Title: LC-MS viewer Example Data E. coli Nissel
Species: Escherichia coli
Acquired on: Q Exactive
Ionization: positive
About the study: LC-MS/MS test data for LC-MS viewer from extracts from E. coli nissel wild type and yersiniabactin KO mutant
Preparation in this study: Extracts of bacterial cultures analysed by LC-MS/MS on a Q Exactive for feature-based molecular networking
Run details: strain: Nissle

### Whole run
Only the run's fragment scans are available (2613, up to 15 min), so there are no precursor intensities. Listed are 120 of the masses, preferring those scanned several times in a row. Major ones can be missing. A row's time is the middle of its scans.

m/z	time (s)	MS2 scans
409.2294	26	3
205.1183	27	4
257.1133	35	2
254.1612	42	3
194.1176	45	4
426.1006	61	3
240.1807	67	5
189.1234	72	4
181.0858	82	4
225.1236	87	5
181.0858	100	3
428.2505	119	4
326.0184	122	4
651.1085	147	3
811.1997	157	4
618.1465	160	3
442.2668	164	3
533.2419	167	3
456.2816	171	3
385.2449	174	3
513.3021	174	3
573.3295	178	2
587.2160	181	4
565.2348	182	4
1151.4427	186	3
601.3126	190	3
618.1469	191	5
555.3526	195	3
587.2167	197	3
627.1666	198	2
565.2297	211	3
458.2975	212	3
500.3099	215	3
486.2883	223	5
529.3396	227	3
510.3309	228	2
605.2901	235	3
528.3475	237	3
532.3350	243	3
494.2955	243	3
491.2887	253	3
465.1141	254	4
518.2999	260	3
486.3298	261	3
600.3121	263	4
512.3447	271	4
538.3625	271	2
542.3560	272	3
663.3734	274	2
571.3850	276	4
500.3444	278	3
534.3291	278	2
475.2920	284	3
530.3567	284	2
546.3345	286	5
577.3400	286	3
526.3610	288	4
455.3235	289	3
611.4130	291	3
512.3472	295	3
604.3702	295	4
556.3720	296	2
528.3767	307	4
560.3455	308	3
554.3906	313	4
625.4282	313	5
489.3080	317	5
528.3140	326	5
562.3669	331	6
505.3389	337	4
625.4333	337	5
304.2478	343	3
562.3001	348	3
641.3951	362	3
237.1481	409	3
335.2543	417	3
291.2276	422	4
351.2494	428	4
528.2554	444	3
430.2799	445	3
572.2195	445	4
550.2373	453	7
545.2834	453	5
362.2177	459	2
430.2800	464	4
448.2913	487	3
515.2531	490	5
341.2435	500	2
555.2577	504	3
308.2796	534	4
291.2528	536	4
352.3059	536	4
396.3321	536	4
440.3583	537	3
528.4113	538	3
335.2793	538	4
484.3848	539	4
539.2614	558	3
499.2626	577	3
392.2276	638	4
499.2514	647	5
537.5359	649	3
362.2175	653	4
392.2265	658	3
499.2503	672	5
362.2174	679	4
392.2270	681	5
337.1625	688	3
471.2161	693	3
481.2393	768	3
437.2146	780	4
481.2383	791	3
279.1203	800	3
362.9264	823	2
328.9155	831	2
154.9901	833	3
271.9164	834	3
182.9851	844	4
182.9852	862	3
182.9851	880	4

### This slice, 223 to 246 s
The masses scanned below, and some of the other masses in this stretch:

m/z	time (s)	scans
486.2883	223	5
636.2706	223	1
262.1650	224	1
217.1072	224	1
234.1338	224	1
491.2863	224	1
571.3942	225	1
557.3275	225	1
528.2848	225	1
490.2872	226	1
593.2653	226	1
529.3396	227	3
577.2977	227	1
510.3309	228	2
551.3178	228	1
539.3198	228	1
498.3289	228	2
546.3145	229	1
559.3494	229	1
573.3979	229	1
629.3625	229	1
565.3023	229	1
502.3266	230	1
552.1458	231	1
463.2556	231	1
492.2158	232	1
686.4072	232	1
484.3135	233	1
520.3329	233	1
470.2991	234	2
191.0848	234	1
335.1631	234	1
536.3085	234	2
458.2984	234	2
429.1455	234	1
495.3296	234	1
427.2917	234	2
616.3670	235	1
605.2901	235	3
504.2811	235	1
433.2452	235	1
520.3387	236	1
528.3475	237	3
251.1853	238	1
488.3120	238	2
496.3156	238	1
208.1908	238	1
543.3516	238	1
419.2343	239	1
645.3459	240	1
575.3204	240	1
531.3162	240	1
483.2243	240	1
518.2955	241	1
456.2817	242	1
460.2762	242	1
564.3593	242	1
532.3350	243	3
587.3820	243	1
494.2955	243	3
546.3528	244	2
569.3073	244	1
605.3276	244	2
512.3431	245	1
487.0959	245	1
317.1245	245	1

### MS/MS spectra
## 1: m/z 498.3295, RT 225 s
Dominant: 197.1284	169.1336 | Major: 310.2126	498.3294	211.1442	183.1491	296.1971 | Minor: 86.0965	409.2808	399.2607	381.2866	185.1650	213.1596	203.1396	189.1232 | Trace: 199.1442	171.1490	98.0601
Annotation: Ion C24H44N5O6+, likely [M+H]+ of C24H43N5O6; structure open. Class: Polypeptides.
Assigned peaks:
86.0965 C5H12N+
98.0601 C5H8NO+
169.1336 C9H17N2O+
171.1490 C9H19N2O+
183.1491 C10H19N2O+
185.1650 C10H21N2O+
189.1232 C8H17N2O3+
197.1284 C10H17N2O2+
199.1442 C10H19N2O2+
203.1396 C9H19N2O3+
211.1442 C11H19N2O2+
213.1596 C11H21N2O2+
296.1971 C15H26N3O3+
310.2126 C16H28N3O3+
381.2866 C20H37N4O3+
399.2607 C19H35N4O5+
409.2808 C21H37N4O4+
498.3294 C24H44N5O6+ (precursor)
Structure candidates for C24H43N5O6 [M+H]+, most likely first:
6% CC(C)CC(NC(=O)C(NC(=O)C1CCCN1C(=O)C(N)C(C)C)C(C)C)C(=O)NC(C)C(=O)O (in silico)
4% CCC(C)C(NC(=O)C(NC(=O)C1CCCN1C(=O)C(N)C(C)C)C(C)C)C(=O)NC(C)C(=O)O (in silico)
3% CC(C)CC(NC(=O)C(NC(=O)C1CCCN1)C(C)C)C(=O)NC(C(=O)NC(C)C(=O)O)C(C)C (in silico)
87% not listed

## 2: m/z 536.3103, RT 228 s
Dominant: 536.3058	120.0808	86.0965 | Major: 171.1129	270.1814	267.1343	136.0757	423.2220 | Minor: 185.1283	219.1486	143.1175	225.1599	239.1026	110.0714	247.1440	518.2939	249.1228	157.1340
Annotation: Small ions: 171.1129 C8H15N2O2+, 157.1340 C8H17N2O+, 143.1175 C7H15N2O+, 136.0757 C8H10NO+, 120.0808 C8H10N+, 110.0714 C5H8N3+, 86.0965 C5H12N+. Often a marker: 136.0757 (tyrosine immonium), 120.0808 (phenylalanine immonium), 110.0714 (histidine immonium); isomers are possible. Formula: undetermined. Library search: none.

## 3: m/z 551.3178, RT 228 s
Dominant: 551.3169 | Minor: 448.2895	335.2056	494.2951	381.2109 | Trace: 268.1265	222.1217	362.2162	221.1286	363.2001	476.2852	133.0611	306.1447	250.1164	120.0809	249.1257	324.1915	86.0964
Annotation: Small ions: 120.0809 C8H10N+, 86.0964 C5H12N+. Formula: undetermined. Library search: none.

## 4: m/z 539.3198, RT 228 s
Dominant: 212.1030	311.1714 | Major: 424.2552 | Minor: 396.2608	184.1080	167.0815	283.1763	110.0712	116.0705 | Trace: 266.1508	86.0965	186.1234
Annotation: Small ions: 167.0815 C8H11N2O2+, 116.0705 C5H10NO2+, 110.0712 C5H8N3+. Candidate ion formulas, none certain: C25H43N6O7+, score 0.11. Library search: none.

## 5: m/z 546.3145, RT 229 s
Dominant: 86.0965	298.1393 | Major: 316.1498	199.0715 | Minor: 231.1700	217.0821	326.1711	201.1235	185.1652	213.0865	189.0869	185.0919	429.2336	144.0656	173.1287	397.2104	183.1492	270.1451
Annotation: Small ions: 173.1287 C8H17N2O2+, 144.0656 C6H10NO3+, 86.0965 C5H12N+. Often a marker: 86.0965 (leucine or isoleucine immonium); isomers are possible. Formula: undetermined. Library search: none.

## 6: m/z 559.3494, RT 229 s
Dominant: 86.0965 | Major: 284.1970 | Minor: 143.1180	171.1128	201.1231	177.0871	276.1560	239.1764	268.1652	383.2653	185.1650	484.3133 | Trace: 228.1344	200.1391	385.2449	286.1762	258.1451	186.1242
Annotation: Ion formula probably C30H47N4O6+.
Assigned peaks:
86.0965 C5H12N+
143.1180 C7H15N2O+
171.1128 C8H15N2O2+
177.0871 C6H13N2O4+
185.1650 C10H21N2O+
186.1242 C8H16N3O2+
200.1391 C9H18N3O2+
201.1231 C9H17N2O3+
228.1344 C10H18N3O3+
239.1764 C13H23N2O2+
258.1451 C11H20N3O4+
268.1652 C13H22N3O3+
276.1560 C11H22N3O5+
284.1970 C14H26N3O3+
286.1762 C13H24N3O4+
383.2653 C19H35N4O4+
385.2449 C18H33N4O5+

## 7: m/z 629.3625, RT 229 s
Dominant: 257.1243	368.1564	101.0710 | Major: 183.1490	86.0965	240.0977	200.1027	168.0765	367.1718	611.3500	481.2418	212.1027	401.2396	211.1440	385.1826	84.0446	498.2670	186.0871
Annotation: Small ions: 168.0765 C7H10N3O2+, 101.0710 C4H9N2O+, 86.0965 C5H12N+, 84.0446 C4H6NO+. Often a marker: 86.0965 (leucine or isoleucine immonium), 84.0446 (glutamate or glutamine fragment); isomers are possible. Formula: undetermined. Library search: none.

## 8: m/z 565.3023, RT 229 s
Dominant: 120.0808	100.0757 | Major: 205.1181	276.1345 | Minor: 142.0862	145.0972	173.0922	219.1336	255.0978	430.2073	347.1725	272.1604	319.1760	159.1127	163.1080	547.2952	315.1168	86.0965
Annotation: Small ions: 173.0922 C7H13N2O3+, 163.1080 C6H15N2O3+, 159.1127 C7H15N2O2+, 145.0972 C6H13N2O2+, 142.0862 C7H12NO2+, 120.0808 C8H10N+, 100.0757 C5H10NO+, 86.0965 C5H12N+. Often a marker: 120.0808 (phenylalanine immonium); isomers are possible. Candidate ion formulas, none certain: C31H41N4O6+, score 0.44. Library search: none.

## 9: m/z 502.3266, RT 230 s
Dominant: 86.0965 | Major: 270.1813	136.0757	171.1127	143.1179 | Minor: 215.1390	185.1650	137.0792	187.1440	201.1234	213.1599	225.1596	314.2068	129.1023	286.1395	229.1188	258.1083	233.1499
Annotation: Small ions: 171.1127 C8H15N2O2+, 143.1179 C7H15N2O+, 136.0757 C8H10NO+, 129.1023 C6H13N2O+, 86.0965 C5H12N+. Often a marker: 136.0757 (tyrosine immonium), 86.0965 (leucine or isoleucine immonium); isomers are possible. Formula: undetermined. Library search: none.

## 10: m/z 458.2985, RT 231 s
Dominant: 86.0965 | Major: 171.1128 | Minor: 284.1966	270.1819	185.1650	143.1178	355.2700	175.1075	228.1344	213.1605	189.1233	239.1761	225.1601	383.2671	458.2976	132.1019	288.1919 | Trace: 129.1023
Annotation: Ion C21H40N5O6+, likely [M+H]+ of C21H39N5O6; structure open.
Assigned peaks:
86.0965 C5H12N+
129.1023 C6H13N2O+
132.1019 C6H14NO2+
143.1178 C7H15N2O+
171.1128 C8H15N2O2+
175.1075 C7H15N2O3+
185.1650 C10H21N2O+
189.1233 C8H17N2O3+
213.1605 C11H21N2O2+
225.1601 C12H21N2O2+
228.1344 C10H18N3O3+
239.1761 C13H23N2O2+
270.1819 C13H24N3O3+
284.1966 C14H26N3O3+
288.1919 C13H26N3O4+
355.2700 C18H35N4O3+
458.2976 C21H40N5O6+ (precursor)

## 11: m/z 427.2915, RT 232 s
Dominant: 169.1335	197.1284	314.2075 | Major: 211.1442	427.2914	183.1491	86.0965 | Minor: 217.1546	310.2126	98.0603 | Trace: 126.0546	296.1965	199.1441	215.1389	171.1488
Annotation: Ion C21H39N4O5+, likely [M+H]+ of C21H38N4O5; structure open.
Assigned peaks:
86.0965 C5H12N+
98.0603 C5H8NO+
126.0546 C6H8NO2+
169.1335 C9H17N2O+
183.1491 C10H19N2O+
197.1284 C10H17N2O2+
211.1442 C11H19N2O2+
217.1546 C10H21N2O3+
296.1965 C15H26N3O3+
310.2126 C16H28N3O3+
314.2075 C15H28N3O4+
427.2914 C21H39N4O5+ (precursor)
Structure candidates for C21H38N4O5 [M+H]+, most likely first:
8% CCC(C)C(N)C(=O)N1CCCC1C(=O)NC(C(=O)NC(C(=O)O)C(C)C)C(C)C (in silico)
7% CC(C)CC(N)C(=O)N1CCCC1C(=O)NC(C(=O)NC(C(=O)O)C(C)C)C(C)C (in silico)
85% not listed

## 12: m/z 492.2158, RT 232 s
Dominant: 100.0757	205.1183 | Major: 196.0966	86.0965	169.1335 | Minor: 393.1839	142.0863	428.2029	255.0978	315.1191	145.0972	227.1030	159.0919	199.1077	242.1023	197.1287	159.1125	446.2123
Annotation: Small ions: 169.1335 C9H17N2O+, 159.1125 C7H15N2O2+, 159.0919 C10H11N2+, 145.0972 C6H13N2O2+, 142.0863 C7H12NO2+, 100.0757 C5H10NO+, 86.0965 C5H12N+. Often a marker: 159.0919 (tryptophan immonium), 86.0965 (leucine or isoleucine immonium); isomers are possible. Formula: undetermined. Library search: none.

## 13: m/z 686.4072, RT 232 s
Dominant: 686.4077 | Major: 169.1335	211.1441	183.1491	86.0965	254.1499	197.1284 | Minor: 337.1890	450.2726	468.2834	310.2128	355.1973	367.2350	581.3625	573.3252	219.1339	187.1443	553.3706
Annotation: Ion formula probably C31H56N7O10+.
Assigned peaks:
86.0965 C5H12N+
169.1335 C9H17N2O+
183.1491 C10H19N2O+
187.1443 C9H19N2O2+
197.1284 C10H17N2O2+
211.1441 C11H19N2O2+
219.1339 C9H19N2O4+
254.1499 C12H20N3O3+
310.2128 C16H28N3O3+
450.2726 C24H38N2O6+•
468.2834 C24H40N2O7+•
573.3252 C25H45N6O9+
686.4077 C31H56N7O10+ (precursor)

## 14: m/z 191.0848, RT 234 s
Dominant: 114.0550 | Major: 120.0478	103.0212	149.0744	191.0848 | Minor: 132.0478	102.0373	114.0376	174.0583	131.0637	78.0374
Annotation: The ion is C7H15N2O2S+.
Assigned peaks:
78.0374 C2H8NS+
102.0373 C4H8NS+
103.0212 C4H7OS+
114.0376 C5H8NS+
114.0550 C5H8NO2+
120.0478 C4H10NOS+
131.0637 C5H11N2S+
132.0478 C5H10NOS+
149.0744 C5H13N2OS+
174.0583 C7H12NO2S+
191.0848 C7H15N2O2S+ (precursor)

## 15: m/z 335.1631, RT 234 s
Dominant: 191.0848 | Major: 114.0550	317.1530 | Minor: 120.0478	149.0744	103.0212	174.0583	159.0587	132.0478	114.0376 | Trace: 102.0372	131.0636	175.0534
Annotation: Ion formula probably C14H27N2O5S+. Another ion of the same compound would help confirm this.
Assigned peaks:
102.0372 C4H8NS+
103.0212 C4H7OS+
114.0376 C5H8NS+
114.0550 C5H8NO2+
120.0478 C4H10NOS+
132.0478 C5H10NOS+
149.0744 C5H13N2OS+
159.0587 C6H11N2OS+
174.0583 C7H12NO2S+
191.0848 C7H15N2O2S+
317.1530 C14H25N2O4S+

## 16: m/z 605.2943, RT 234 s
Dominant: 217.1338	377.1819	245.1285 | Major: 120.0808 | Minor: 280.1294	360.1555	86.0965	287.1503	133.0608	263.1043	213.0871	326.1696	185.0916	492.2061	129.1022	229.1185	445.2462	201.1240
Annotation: Small ions: 129.1022 C6H13N2O+, 120.0808 C8H10N+, 86.0965 C5H12N+. Often a marker: 120.0808 (phenylalanine immonium), 86.0965 (leucine or isoleucine immonium); isomers are possible. Formula: undetermined. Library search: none.

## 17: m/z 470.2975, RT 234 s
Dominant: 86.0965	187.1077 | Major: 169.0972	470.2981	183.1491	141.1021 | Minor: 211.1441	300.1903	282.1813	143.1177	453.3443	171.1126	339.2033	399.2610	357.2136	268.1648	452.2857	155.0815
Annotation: Ion formula probably C22H40N5O6+.
Assigned peaks:
86.0965 C5H12N+
141.1021 C7H13N2O+
143.1177 C7H15N2O+
155.0815 C7H11N2O2+
169.0972 C8H13N2O2+
171.1126 C8H15N2O2+
183.1491 C10H19N2O+
187.1077 C8H15N2O3+
211.1441 C11H19N2O2+
268.1648 C13H22N3O3+
282.1813 C14H24N3O3+
339.2033 C16H27N4O4+
357.2136 C16H29N4O5+
399.2610 C19H35N4O5+
452.2857 C22H38N5O5+
470.2981 C22H40N5O6+ (precursor)

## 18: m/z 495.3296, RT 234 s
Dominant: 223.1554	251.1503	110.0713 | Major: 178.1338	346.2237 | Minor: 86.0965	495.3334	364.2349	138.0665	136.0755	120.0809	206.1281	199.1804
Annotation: Ion C24H43N6O5+, likely [M+H]+ of C24H42N6O5; structure open.
Assigned peaks:
86.0965 C5H12N+
110.0713 C5H8N3+
120.0809 C8H10N+
136.0755 C8H10NO+
138.0665 C6H8N3O+
178.1338 C10H16N3+
199.1804 C11H23N2O+
206.1281 C11H16N3O+
223.1554 C11H19N4O+
251.1503 C12H19N4O2+
346.2237 C18H28N5O2+
364.2349 C18H30N5O3+
495.3334 C24H43N6O5+ (precursor)

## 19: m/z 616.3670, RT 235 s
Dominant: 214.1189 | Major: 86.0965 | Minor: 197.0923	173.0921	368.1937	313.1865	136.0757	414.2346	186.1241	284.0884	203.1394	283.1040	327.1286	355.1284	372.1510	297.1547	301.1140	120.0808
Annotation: Ion formula probably C27H50N7O9+.
Assigned peaks:
86.0965 C5H12N+
120.0808 C8H10N+
136.0757 C8H10NO+
173.0921 C7H13N2O3+
186.1241 C8H16N3O2+
197.0923 C9H13N2O3+
203.1394 C9H19N2O3+
214.1189 C9H16N3O3+
283.1040 C11H15N4O5+
297.1547 C12H25O8+
301.1140 C11H17N4O6+
368.1937 C16H26N5O5+
372.1510 C14H22N5O7+
414.2346 C18H32N5O6+

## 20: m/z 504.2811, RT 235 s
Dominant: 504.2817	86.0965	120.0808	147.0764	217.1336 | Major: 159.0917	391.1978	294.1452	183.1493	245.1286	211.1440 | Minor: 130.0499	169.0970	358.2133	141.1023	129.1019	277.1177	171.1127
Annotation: Ion C25H38N5O6+, likely [M+H]+ of C25H37N5O6; structure open.
Assigned peaks:
86.0965 C5H12N+
120.0808 C8H10N+
129.1019 C6H13N2O+
130.0499 C5H8NO3+
141.1023 C7H13N2O+
147.0764 C5H11N2O3+
159.0917 C10H11N2+
169.0970 C8H13N2O2+
171.1127 C8H15N2O2+
183.1493 C10H19N2O+
211.1440 C11H19N2O2+
217.1336 C13H17N2O+
245.1286 C14H17N2O2+
277.1177 C14H17N2O4+
294.1452 C14H20N3O4+
358.2133 C20H28N3O3+
391.1978 C19H27N4O5+
504.2817 C25H38N5O6+ (precursor)

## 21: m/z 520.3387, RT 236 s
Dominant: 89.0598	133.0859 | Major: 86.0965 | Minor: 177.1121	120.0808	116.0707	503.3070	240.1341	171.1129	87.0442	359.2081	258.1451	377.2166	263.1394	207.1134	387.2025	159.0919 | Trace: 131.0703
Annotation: Small ions: 171.1129 C8H15N2O2+, 159.0919 C10H11N2+, 133.0859 C6H13O3+, 120.0808 C8H10N+, 116.0707 C5H10NO2+, 89.0598 C4H9O2+, 87.0442 C4H7O2+, 86.0965 C5H12N+. Often a marker: 133.0859 (polyethylene glycol unit), 120.0808 (phenylalanine immonium), 89.0598 (polyethylene glycol unit); isomers are possible. Candidate ion formulas, none certain: C28H46N3O6+, score 0.37. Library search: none.

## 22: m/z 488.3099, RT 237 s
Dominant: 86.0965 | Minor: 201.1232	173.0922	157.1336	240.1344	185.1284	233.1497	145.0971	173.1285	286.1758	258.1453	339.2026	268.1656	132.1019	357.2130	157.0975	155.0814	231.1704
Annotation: Small ions: 173.1285 C8H17N2O2+, 173.0922 C7H13N2O3+, 157.1336 C8H17N2O+, 157.0975 C7H13N2O2+, 155.0814 C7H11N2O2+, 145.0971 C6H13N2O2+, 132.1019 C6H14NO2+, 86.0965 C5H12N+. Often a marker: 86.0965 (leucine or isoleucine immonium); isomers are possible. Formula: undetermined. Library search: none.

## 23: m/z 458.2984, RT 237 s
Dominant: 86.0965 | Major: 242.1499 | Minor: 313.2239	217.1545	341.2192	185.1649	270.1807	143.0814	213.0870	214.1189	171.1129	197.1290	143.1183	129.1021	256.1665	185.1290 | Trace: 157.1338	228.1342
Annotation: Ion C21H40N5O6+, likely [M+H]+ of C21H39N5O6; structure open. This scan alone may not settle the call.
Assigned peaks:
86.0965 C5H12N+
129.1021 C6H13N2O+
143.0814 C6H11N2O2+
143.1183 C7H15N2O+
157.1338 C8H17N2O+
171.1129 C8H15N2O2+
185.1290 C9H17N2O2+
185.1649 C10H21N2O+
197.1290 C10H17N2O2+
213.0870 C9H13N2O4+
214.1189 C9H16N3O3+
217.1545 C10H21N2O3+
228.1342 C10H18N3O3+
242.1499 C11H20N3O3+
270.1807 C13H24N3O3+
313.2239 C15H29N4O3+
341.2192 C16H29N4O4+

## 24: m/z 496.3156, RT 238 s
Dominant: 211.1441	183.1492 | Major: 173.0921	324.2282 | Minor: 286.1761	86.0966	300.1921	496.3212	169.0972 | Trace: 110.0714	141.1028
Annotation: Small ions: 173.0921 C7H13N2O3+, 169.0972 C8H13N2O2+, 86.0966 C5H12N+. Formula: undetermined. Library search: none.

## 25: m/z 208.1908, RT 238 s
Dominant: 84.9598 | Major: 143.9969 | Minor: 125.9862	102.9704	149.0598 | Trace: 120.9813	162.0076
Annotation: Ion formula probably C10H26NO3+. The call may need more than this one scan. Some main peaks are unassigned, so the spectrum may be mixed.

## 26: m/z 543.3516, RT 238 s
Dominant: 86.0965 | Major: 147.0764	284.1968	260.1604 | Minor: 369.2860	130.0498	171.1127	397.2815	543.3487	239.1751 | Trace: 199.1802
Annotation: Ion C25H47N6O7+, likely [M+H]+ of C25H46N6O7; structure open.
Assigned peaks:
86.0965 C5H12N+
130.0498 C5H8NO3+
147.0764 C5H11N2O3+
171.1127 C8H15N2O2+
199.1802 C11H23N2O+
239.1751 C13H23N2O2+
260.1604 C11H22N3O4+
284.1968 C14H26N3O3+
369.2860 C19H37N4O3+
397.2815 C20H37N4O4+
543.3487 C25H47N6O7+ (precursor)

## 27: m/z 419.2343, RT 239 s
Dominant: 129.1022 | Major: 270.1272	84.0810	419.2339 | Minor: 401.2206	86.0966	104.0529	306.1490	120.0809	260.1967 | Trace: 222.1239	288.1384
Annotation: Small ions: 129.1022 C6H13N2O+, 120.0809 C8H10N+, 86.0966 C5H12N+, 84.0810 C5H10N+. Often a marker: 84.0810 (lysine or pipecolate immonium); isomers are possible. Candidate ion formulas, none certain: C26H31N2O3+, score 0.13; C23H32FN2O4+, score 0.12. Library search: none.

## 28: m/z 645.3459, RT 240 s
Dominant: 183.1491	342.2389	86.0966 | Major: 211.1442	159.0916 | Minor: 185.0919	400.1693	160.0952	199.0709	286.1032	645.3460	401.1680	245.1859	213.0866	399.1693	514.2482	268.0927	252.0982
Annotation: Small ions: 159.0916 C10H11N2+, 86.0966 C5H12N+. Often a marker: 159.0916 (tryptophan immonium), 86.0966 (leucine or isoleucine immonium); isomers are possible. Candidate ion formulas, none certain: C28H49N6O11+, score 0.22. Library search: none.

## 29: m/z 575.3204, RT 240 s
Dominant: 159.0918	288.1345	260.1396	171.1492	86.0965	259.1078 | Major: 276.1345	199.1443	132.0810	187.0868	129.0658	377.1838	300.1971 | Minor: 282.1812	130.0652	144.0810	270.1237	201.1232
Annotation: Small ions: 171.1492 C9H19N2O+, 159.0918 C10H11N2+, 144.0810 C10H10N+, 132.0810 C9H10N+, 130.0652 C9H8N+, 129.0658 C5H9N2O2+, 86.0965 C5H12N+. Often a marker: 159.0918 (tryptophan immonium), 130.0652 (indole methylene), 86.0965 (leucine or isoleucine immonium); isomers are possible. Candidate ion formulas, none certain: C27H48ClN4O7+, score 0.08. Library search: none.

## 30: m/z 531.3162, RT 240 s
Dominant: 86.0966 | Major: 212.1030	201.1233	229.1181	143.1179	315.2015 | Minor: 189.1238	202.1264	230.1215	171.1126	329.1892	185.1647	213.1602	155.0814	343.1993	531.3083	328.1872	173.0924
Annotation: Small ions: 173.0924 C7H13N2O3+, 171.1126 C8H15N2O2+, 155.0814 C7H11N2O2+, 143.1179 C7H15N2O+, 86.0966 C5H12N+. Often a marker: 86.0966 (leucine or isoleucine immonium); isomers are possible. Formula: undetermined. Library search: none.

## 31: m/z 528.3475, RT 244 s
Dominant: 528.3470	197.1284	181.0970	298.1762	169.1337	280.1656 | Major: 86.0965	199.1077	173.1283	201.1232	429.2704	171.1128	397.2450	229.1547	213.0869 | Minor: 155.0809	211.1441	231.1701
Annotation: Small ions: 173.1283 C8H17N2O2+, 171.1128 C8H15N2O2+, 169.1337 C9H17N2O+, 86.0965 C5H12N+. Often a marker: 86.0965 (leucine or isoleucine immonium); isomers are possible. Formula: undetermined. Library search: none.

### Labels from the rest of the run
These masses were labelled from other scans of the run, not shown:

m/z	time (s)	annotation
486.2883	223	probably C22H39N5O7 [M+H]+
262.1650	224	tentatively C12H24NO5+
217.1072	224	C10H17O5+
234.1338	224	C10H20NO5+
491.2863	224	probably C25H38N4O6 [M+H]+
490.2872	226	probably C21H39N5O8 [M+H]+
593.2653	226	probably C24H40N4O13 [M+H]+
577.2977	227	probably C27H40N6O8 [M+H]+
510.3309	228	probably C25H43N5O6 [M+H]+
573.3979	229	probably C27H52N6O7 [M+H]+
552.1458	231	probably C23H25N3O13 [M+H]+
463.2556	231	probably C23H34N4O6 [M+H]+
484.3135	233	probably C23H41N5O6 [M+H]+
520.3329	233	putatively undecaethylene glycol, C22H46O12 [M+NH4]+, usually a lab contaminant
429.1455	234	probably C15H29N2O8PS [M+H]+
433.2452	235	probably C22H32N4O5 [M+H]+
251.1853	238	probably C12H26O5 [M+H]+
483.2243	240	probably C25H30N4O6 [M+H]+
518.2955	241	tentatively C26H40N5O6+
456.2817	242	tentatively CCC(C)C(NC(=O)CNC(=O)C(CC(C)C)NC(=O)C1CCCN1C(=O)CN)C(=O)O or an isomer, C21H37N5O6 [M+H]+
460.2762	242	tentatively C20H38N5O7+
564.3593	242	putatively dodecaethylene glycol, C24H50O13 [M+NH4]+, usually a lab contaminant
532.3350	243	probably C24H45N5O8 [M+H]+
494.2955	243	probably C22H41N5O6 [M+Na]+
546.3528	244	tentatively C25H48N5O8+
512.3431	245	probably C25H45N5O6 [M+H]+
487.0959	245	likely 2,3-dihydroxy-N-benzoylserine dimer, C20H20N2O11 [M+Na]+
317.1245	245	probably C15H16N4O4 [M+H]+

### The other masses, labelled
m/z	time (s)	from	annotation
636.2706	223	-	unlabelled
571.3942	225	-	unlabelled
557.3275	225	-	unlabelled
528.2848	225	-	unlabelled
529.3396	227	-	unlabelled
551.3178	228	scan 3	unlabelled
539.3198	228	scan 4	unlabelled
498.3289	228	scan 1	probably C24H43N5O6 [M+H]+
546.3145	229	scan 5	unlabelled
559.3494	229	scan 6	tentatively C30H47N4O6+
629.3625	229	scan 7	unlabelled
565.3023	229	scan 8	unlabelled
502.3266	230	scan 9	unlabelled
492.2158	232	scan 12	unlabelled
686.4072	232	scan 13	tentatively C31H56N7O10+
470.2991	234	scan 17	tentatively C22H40N5O6+
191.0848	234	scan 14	C7H15N2O2S+
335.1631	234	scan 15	tentatively C14H27N2O5S+
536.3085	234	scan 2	unlabelled
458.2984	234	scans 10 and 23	probably C21H39N5O6 [M+H]+
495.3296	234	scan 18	probably C24H42N6O5 [M+H]+
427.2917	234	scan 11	probably C21H38N4O5 [M+H]+
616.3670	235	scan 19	tentatively C27H50N7O9+
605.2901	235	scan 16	unlabelled
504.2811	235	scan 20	probably C25H37N5O6 [M+H]+
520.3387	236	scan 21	unlabelled
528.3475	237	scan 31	unlabelled
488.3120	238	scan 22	unlabelled
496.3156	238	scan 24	unlabelled
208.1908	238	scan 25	tentatively C10H26NO3+ (the spectrum may be mixed)
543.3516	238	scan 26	probably C25H46N6O7 [M+H]+
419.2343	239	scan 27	unlabelled
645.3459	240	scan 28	unlabelled
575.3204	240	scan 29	unlabelled
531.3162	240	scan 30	unlabelled
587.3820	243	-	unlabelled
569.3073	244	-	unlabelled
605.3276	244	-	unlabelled